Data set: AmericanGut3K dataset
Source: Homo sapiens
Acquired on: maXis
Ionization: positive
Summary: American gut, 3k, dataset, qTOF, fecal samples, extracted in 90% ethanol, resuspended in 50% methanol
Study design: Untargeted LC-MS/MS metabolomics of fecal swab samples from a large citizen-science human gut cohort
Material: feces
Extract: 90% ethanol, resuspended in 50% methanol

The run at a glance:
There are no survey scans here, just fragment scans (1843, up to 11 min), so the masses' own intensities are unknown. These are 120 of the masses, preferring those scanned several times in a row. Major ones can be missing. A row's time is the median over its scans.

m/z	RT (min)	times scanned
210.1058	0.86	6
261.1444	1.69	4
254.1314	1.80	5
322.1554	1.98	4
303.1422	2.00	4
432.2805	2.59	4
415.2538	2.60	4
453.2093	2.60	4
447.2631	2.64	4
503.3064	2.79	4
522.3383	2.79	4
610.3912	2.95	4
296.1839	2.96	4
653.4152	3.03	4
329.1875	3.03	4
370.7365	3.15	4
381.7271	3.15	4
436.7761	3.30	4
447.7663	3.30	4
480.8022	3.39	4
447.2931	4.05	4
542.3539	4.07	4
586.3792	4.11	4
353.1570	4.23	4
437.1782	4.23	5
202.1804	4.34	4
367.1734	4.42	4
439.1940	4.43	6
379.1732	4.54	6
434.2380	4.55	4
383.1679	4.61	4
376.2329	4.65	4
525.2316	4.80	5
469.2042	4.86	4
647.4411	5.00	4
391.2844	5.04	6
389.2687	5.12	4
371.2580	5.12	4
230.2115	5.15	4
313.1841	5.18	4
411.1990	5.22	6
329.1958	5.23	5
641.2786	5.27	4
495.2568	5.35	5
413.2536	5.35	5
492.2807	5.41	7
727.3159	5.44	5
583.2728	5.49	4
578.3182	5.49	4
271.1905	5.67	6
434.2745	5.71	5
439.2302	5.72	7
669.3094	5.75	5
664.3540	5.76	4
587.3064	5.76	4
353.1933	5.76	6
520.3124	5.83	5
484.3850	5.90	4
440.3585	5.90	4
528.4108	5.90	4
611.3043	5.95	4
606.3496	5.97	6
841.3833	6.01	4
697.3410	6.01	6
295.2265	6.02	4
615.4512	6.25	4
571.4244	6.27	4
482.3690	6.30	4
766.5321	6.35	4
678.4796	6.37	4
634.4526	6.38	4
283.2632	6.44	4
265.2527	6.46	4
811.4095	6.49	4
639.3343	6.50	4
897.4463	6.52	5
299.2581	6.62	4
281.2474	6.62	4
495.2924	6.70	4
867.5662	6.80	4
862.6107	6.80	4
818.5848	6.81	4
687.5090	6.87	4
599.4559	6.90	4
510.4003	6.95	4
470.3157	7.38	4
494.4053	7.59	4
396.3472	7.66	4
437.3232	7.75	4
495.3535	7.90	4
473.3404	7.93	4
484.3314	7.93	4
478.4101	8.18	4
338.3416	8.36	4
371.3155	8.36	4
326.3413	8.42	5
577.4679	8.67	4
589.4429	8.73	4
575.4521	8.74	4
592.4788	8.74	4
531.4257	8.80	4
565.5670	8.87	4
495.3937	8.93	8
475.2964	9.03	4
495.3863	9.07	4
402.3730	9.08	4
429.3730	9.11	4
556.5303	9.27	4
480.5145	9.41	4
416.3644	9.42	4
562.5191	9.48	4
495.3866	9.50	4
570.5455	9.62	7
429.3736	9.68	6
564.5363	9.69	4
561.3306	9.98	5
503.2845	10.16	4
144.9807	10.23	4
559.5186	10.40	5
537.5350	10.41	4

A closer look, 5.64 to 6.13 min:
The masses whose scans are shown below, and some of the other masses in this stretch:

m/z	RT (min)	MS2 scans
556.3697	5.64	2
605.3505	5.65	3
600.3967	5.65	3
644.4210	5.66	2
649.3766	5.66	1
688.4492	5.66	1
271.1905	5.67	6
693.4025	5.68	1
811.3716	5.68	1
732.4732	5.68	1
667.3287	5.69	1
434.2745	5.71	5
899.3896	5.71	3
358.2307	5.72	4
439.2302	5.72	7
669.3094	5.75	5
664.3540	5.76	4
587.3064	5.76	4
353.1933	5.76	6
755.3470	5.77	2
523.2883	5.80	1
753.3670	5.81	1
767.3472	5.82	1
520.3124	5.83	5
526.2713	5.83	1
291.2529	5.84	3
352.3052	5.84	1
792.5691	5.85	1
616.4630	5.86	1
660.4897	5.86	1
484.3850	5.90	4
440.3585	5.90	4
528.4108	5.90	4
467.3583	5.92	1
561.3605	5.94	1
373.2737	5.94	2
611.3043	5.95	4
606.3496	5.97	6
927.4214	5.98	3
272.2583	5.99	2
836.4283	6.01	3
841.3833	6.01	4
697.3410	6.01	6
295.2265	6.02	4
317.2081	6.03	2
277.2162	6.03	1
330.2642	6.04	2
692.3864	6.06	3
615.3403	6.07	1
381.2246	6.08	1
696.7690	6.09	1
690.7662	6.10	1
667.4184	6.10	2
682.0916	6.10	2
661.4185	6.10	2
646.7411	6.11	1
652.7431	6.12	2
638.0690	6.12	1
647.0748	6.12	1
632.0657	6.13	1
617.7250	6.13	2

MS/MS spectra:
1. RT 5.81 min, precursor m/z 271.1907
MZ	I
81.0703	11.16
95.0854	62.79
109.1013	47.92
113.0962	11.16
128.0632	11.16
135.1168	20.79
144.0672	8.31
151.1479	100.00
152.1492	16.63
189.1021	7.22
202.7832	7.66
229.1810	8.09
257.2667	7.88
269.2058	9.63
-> Ion formula C15H27O4+; adduct and structure open. This scan alone may not settle the call. (p = 0.94).
Structure candidates for C15H26O4 [M+H]+, most likely first:
  methyl 2-acetyloxy-1-hexylcyclopentane-1-carboxylate, CCCCCCC1(C(=O)OC)CCCC1OC(C)=O, p=0.10
  CC(=O)OCCC1C(C)(C)CCCC1(C)OC(C)=O, p=0.06
  COC(=O)CCC1(C)C(C(=O)OC)CCC(C)C1C, p=0.04
  something else, p=0.80
Peak assignments:
  151.1479 = C11H19+
  135.1168 = C10H15+
  113.0962 = C7H13O+
  109.1013 = C8H13+
  95.0854 = C7H11+
  81.0703 = C6H9+

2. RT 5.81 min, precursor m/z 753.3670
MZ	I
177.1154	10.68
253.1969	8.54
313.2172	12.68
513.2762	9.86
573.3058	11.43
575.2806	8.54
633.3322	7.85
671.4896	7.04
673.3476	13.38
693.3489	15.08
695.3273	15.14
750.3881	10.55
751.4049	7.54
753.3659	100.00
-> Ion formula probably C36H58NaO15+. This scan alone may not settle the call.

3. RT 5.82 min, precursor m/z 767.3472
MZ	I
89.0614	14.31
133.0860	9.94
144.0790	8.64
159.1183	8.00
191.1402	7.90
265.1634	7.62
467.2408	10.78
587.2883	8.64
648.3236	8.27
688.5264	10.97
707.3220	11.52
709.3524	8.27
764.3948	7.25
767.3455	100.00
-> Ion formula probably C36H56NaO16+. This scan alone may not settle the call.

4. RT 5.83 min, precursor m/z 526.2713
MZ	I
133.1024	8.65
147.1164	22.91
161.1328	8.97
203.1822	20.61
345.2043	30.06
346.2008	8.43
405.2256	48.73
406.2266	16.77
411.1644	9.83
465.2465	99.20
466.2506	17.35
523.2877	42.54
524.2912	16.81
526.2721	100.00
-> Low-mass fragments fit 161.1328 C12H17+, 147.1164 C11H15+. Formula: undetermined. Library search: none.

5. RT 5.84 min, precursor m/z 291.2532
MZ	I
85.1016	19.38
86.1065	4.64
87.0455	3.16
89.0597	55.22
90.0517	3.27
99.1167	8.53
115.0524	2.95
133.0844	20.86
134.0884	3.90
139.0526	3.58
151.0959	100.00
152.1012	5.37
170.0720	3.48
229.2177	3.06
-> Likely formula C16H34O4 ([M+H]+, ion C16H35O4+). This scan alone may not settle the call. (p = 0.87).
Structure candidates for C16H34O4 [M+H]+, most likely first:
  2-[2-(2-decoxyethoxy)ethoxy]ethanol, CCCCCCCCCCOCCOCCOCCO, p=0.24
  something else, p=0.76
Peak assignments:
  151.0959 = C6H15O4+
  99.1167 = C7H15+
  85.1016 = C6H13+

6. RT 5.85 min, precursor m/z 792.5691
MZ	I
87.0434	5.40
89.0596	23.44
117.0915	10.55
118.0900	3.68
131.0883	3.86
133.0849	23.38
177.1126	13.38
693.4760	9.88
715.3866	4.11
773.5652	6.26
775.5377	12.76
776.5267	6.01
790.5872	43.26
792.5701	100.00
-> Neutral losses: NH3 to 775.5377. Low-mass fragments fit 117.0915 C6H13O2+, 89.0596 C4H9O2+, 87.0434 C4H7O2+. Formula: undetermined. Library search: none.

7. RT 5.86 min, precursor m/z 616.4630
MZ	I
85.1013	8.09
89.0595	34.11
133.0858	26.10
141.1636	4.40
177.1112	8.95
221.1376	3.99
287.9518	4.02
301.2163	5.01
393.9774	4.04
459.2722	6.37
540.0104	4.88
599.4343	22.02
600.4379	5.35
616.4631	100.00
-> [M+NH4]+ of C30H62O11; a weak lead is CCCCCCCCCCOCCOCCOCCOCCOCCOCCOCCOCCOCCOCCO or something close to it. (p = 0.50).
Peak assignments:
  616.4631 = precursor
  599.4343 = C30H63O11+ (loss of NH3)
  301.2163 = C20H29O2+
  221.1376 = C10H21O5+
  141.1636 = C10H21+
  89.0595 = C4H9O2+
  85.1013 = C6H13+

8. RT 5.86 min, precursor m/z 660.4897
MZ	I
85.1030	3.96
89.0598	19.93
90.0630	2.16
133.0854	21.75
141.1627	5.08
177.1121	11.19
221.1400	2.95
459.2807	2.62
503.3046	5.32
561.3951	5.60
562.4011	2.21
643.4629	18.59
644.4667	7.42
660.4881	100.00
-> [M+NH4]+ of C32H66O12; a weak lead is CCCCCCCCCCOCCOCCOCCOCCOCCOCCOCCOCCOCCOCCOCCO or something close to it. (p = 0.51). Class: Organooxygen compounds.
Structure candidates for C32H66O12 [M+NH4]+, most likely first:
  CCCCCCCCCCOCCOCCOCCOCCOCCOCCOCCOCCOCCOCCOCCO, p=0.44
  something else, p=0.56
Peak assignments:
  660.4881 = precursor
  643.4629 = C32H67O12+ (loss of NH3)
  561.3951 = C30H57O9+
  503.3046 = C22H47O12+
  459.2807 = C20H43O11+
  221.1400 = C13H19NO2+•
  141.1627 = C10H21+
  89.0598 = C4H9O2+

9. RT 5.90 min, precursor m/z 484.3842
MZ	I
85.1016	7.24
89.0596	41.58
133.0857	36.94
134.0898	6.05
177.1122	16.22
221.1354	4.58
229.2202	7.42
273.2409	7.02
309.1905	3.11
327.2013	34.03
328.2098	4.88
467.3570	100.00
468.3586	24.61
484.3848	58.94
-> [M+NH4]+ of C24H50O8; a weak lead is CCCCCCCCCCOCCOCCOCCOCCOCCOCCOCCO or something close to it. (p = 0.59).
Peak assignments:
  484.3848 = precursor
  467.3570 = C24H51O8+ (loss of NH3)
  327.2013 = C14H31O8+
  89.0596 = C4H9O2+
  85.1016 = C6H13+

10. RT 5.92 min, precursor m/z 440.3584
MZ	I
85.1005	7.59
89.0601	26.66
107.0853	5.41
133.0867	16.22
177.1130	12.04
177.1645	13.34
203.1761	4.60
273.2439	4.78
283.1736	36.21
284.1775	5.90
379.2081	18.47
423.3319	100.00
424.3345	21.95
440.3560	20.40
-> [M+NH4]+ of C22H46O7; a weak lead is CCCCCCCCCCOCCOCCOCCOCCOCCOCCO or something close to it. (p = 0.61). Class: Organooxygen compounds.
Peak assignments:
  440.3560 = precursor
  423.3319 = C22H47O7+ (loss of NH3)
  283.1736 = C12H27O7+
  177.1645 = C13H21+
  107.0853 = C8H11+
  89.0601 = C4H9O2+
  85.1005 = C6H13+

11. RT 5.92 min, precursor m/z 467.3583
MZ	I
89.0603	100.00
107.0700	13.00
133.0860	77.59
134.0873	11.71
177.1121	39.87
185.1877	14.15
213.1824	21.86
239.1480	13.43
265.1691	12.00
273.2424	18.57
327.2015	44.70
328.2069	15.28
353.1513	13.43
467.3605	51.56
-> Comes out with scan 9, and together they fit one molecule, C24H50O8, as [M+NH4]+ there and [M+H]+ here. Going by this scan only: Low-mass fragments fit 107.0700 C4H11O3+, 89.0603 C4H9O2+. Candidate ion formulas, none certain: C24H51O8+, score 0.33. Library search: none.

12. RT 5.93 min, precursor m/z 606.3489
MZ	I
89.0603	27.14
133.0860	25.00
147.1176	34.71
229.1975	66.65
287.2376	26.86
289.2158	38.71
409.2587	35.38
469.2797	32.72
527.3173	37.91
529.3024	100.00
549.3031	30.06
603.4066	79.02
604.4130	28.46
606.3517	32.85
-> Ion formula probably C29H52NO12+. This scan alone may not settle the call. (p = 0.79).
Peak assignments:
  606.3517 = precursor
  529.3024 = C27H45O10+ (loss of C2H7NO2)
  527.3173 = C28H47O9+ (loss of CH5NO3)
  469.2797 = C25H41O8+
  409.2587 = C23H37O6+
  289.2158 = C19H29O2+
  287.2376 = C20H31O+
  147.1176 = C11H15+
  89.0603 = C4H9O2+

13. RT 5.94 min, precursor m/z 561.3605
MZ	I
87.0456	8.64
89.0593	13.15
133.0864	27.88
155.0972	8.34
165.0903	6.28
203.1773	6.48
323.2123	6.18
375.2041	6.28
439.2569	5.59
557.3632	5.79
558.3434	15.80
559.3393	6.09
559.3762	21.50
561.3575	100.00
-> Low-mass fragments fit 89.0593 C4H9O2+. Formula: undetermined. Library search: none.

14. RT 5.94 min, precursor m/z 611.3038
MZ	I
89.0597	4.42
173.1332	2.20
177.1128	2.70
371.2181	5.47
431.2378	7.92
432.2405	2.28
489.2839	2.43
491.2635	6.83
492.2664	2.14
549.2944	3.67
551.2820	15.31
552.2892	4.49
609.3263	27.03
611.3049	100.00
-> Ion formula probably C29H48NaO12+. This scan alone may not settle the call. (p = 0.81).
Peak assignments:
  611.3049 = precursor
  551.2820 = C27H44NaO10+ (loss of C2H4O2)
  431.2378 = C23H36NaO6+
  371.2181 = C21H32NaO4+
  173.1332 = C13H17+
  89.0597 = C4H9O2+

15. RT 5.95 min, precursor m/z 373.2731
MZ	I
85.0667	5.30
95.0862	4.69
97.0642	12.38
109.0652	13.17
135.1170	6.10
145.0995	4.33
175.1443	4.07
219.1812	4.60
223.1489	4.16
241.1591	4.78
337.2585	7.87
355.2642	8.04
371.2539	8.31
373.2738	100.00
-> Ion formula C24H37O3+; adduct and structure open.

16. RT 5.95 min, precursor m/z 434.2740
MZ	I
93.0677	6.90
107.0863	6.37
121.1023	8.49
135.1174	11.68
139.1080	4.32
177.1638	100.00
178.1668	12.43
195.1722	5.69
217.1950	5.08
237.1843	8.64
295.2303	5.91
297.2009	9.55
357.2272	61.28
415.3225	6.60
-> Ion formula probably C21H40NO8+. This scan alone may not settle the call. (p = 0.82).
Peak assignments:
  357.2272 = C19H33O6+ (loss of C2H7NO2)
  237.1843 = C15H25O2+
  217.1950 = C16H25+
  177.1638 = C13H21+
  135.1174 = C10H15+
  107.0863 = C8H11+

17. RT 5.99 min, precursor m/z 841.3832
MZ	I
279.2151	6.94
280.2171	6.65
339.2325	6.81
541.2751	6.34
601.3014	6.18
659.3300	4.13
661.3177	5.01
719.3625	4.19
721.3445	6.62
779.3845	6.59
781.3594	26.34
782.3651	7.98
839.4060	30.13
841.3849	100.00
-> Ion formula probably C41H54N8NaO10+. This scan alone may not settle the call. (p = 0.79).
Peak assignments:
  841.3849 = precursor
  781.3594 = C39H50N8NaO8+ (loss of C2H4O2)
  779.3845 = C40H52N8NaO7+ (loss of CH2O3)

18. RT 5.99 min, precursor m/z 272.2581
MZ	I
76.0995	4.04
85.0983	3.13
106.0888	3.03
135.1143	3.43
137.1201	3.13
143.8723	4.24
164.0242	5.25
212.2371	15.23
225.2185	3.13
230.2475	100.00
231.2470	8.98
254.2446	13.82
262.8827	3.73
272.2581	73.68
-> Ion formula C16H34NO2+; adduct and structure open. This scan alone may not settle the call. (p = 0.95).
Peak assignments:
  272.2581 = precursor
  230.2475 = C14H32NO+ (loss of C2H2O)
  212.2371 = C14H30N+ (loss of C2H4O2)

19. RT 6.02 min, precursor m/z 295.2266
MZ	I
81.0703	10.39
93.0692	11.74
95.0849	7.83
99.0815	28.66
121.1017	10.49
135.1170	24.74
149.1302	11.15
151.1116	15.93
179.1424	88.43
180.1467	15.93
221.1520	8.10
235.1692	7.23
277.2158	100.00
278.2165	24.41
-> C18H30O3, seen as [M+H]+: FA 18:3;O.
Peak assignments:
  277.2158 = C18H29O2+ (loss of H2O)
  235.1692 = C15H23O2+ (loss of C3H8O)
  221.1520 = C14H21O2+ (loss of C4H10O)
  179.1424 = C12H19O+
  151.1116 = C10H15O+
  135.1170 = C10H15+
  121.1017 = C9H13+
  95.0849 = C7H11+
  93.0692 = C7H9+
  81.0703 = C6H9+

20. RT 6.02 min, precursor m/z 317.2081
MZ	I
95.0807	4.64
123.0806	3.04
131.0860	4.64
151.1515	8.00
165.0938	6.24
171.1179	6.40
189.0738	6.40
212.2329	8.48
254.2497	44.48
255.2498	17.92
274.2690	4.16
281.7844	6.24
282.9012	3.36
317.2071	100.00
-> Appears at about the same time as scan 19, and the two masses fit one molecule, C18H30O3, as [M+H]+ there and [M+Na]+ here. That would make the ion C18H30NaO3+.

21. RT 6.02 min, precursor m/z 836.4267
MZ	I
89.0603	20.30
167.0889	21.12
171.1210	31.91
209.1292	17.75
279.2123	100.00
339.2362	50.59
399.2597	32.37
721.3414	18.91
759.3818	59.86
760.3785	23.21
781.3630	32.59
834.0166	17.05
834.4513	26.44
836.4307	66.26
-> Ion formula probably C39H66NO18+. This ion alone may not settle the call.

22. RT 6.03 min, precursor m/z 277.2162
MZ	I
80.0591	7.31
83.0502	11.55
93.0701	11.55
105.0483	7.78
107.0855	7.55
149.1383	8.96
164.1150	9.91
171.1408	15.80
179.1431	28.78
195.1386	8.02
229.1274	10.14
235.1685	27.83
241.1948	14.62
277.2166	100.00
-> Ion formula probably C18H29O2+.

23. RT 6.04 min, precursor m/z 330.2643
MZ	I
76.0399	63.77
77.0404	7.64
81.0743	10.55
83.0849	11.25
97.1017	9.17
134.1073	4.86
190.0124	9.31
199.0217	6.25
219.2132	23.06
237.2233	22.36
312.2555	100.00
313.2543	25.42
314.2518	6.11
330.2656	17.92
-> Ion formula C18H36NO4+; adduct and structure open. This scan alone may not settle the call.

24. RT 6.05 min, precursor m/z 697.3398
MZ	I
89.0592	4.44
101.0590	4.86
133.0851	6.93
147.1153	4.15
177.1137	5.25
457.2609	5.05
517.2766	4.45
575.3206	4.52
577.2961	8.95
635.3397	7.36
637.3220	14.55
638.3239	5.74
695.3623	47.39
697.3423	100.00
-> Ion formula probably C33H54NaO14+. This scan alone may not settle the call. (p = 0.81).
Peak assignments:
  697.3423 = precursor
  635.3397 = C32H52NaO11+ (loss of CH2O3)
  517.2766 = C27H42NaO8+
  457.2609 = C20H41O11+
  101.0590 = C5H9O2+
  89.0592 = C4H9O2+

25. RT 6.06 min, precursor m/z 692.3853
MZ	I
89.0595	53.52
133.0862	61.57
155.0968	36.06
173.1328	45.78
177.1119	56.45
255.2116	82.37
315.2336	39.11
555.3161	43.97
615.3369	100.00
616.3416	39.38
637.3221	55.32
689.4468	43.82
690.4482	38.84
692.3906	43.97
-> Ion formula probably C33H58NO14+. This scan alone may not settle the call. (p = 0.82).
Peak assignments:
  692.3906 = precursor
  615.3369 = C31H51O12+ (loss of C2H7NO2)
  555.3161 = C29H47O10+
  255.2116 = C19H27+
  173.1328 = C13H17+
  89.0595 = C4H9O2+

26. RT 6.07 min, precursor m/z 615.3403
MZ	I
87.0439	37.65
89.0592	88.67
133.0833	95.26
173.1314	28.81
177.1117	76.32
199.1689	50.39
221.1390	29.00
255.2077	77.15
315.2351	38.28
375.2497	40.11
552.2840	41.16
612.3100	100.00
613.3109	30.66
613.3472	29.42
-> Ion formula probably C31H51O12+. This scan alone may not settle the call.

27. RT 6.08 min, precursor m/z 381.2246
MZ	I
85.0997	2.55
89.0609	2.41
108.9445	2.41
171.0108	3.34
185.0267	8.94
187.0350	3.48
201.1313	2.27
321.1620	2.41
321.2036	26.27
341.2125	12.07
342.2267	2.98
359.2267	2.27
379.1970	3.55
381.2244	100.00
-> Ion formula probably C19H34NaO6+.

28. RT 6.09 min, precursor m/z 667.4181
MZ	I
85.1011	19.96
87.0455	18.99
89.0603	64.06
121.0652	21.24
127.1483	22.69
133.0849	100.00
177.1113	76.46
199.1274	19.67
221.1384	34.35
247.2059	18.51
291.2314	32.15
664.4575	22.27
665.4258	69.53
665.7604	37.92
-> Low-mass fragments fit 127.1483 C9H19+, 121.0652 C8H9O+, 89.0603 C4H9O2+, 85.1011 C6H13+. Formula: undetermined. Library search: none.

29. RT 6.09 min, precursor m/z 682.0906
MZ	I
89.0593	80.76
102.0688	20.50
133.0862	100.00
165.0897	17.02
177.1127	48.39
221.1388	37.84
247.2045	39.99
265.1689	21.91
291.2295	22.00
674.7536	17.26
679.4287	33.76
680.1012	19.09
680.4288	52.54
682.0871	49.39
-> Low-mass fragments fit 89.0593 C4H9O2+. Formula: undetermined. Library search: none.

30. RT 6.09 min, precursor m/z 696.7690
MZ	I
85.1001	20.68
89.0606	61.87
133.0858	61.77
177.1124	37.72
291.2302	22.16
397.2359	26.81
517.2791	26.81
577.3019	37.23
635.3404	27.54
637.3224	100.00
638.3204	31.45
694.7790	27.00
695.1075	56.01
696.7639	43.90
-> Low-mass fragments fit 85.1001 C6H13+. Formula: undetermined. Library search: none.

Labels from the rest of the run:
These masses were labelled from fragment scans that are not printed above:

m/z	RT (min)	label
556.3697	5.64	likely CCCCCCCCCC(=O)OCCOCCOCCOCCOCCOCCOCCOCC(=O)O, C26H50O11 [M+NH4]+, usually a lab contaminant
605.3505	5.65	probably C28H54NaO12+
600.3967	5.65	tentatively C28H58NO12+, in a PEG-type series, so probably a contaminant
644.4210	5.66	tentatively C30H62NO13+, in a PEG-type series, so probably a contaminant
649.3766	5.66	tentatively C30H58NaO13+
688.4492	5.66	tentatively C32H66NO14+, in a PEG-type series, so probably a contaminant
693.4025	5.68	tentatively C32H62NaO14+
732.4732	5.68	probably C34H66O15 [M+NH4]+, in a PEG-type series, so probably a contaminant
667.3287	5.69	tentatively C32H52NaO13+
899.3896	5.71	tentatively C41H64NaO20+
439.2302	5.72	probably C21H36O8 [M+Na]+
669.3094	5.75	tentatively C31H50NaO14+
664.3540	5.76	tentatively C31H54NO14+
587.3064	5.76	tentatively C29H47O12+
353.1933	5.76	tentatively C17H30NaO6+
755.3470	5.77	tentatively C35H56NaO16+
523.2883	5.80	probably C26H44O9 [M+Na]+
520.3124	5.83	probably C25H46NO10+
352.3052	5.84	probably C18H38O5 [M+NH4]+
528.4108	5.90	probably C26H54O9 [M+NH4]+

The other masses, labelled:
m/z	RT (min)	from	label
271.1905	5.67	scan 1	probably C15H27O4+
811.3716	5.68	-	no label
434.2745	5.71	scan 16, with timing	probably [M+NH4]+ of the molecule that gives 439.2302 (C21H36O8)
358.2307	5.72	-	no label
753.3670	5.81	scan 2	tentatively C36H58NaO15+
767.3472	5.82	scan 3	tentatively C36H56NaO16+
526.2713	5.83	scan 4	no label
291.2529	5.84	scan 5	probably C16H34O4 [M+H]+
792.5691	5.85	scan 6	no label
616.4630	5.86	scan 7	tentatively CCCCCCCCCCOCCOCCOCCOCCOCCOCCOCCOCCOCCOCCO or an isomer, C30H62O11 [M+NH4]+, usually a lab contaminant
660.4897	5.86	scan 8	tentatively CCCCCCCCCCOCCOCCOCCOCCOCCOCCOCCOCCOCCOCCOCCO or an isomer, C32H66O12 [M+NH4]+, usually a lab contaminant
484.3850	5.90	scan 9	tentatively CCCCCCCCCCOCCOCCOCCOCCOCCOCCOCCO or an isomer, C24H50O8 [M+NH4]+, usually a lab contaminant
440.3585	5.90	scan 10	tentatively CCCCCCCCCCOCCOCCOCCOCCOCCOCCO or an isomer, C22H46O7 [M+NH4]+, usually a lab contaminant
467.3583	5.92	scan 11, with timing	probably [M+H]+ of the molecule that gives 484.3850 (tentatively CCCCCCCCCCOCCOCCOCCOCCOCCOCCOCCO or an isomer), usually a lab contaminant
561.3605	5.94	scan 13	no label
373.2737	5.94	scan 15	probably C24H37O3+
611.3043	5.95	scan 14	tentatively C29H48NaO12+
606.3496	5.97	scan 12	tentatively C29H52NO12+
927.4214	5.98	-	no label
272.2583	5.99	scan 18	probably C16H34NO2+
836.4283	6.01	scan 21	tentatively C39H66NO18+
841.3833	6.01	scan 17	tentatively C41H54N8NaO10+
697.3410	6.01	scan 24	tentatively C33H54NaO14+
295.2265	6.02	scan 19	putatively FA 18:3;O, C18H30O3 [M+H]+
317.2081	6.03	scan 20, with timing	probably [M+Na]+ of the molecule that gives 295.2265 (putatively FA 18:3;O)
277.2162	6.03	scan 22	tentatively C18H29O2+
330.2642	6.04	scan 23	probably C18H36NO4+
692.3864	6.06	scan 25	tentatively C33H58NO14+
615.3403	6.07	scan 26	tentatively C31H51O12+
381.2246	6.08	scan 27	tentatively C19H34NaO6+
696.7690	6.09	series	probably a PEG-type polymer or detergent, one of a series 44.026 Da apart in neutral mass
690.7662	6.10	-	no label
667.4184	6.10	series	probably a PEG-type polymer or detergent, one of a series 44.026 Da apart in neutral mass
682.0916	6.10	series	probably a PEG-type polymer or detergent, one of a series 44.026 Da apart in neutral mass
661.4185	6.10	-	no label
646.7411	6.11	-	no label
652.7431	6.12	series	probably a PEG-type polymer or detergent, one of a series 44.026 Da apart in neutral mass
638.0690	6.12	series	probably a PEG-type polymer or detergent, one of a series 44.026 Da apart in neutral mass
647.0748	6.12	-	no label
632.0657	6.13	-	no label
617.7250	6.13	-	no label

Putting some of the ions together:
- At 5.72 min, 2 masses probably come from one molecule, C21H36O8: 439.2302 [M+Na]+ and 434.2745 [M+NH4]+.
- At 5.90 min, 2 masses probably come from one molecule, tentatively CCCCCCCCCCOCCOCCOCCOCCOCCOCCOCCO or an isomer (C24H50O8), usually a lab contaminant: 484.3850 [M+NH4]+ and 467.3583 [M+H]+.
- At 6.02 min, 2 masses probably come from one molecule, putatively FA 18:3;O (C18H30O3): 295.2265 [M+H]+ and 317.2081 [M+Na]+.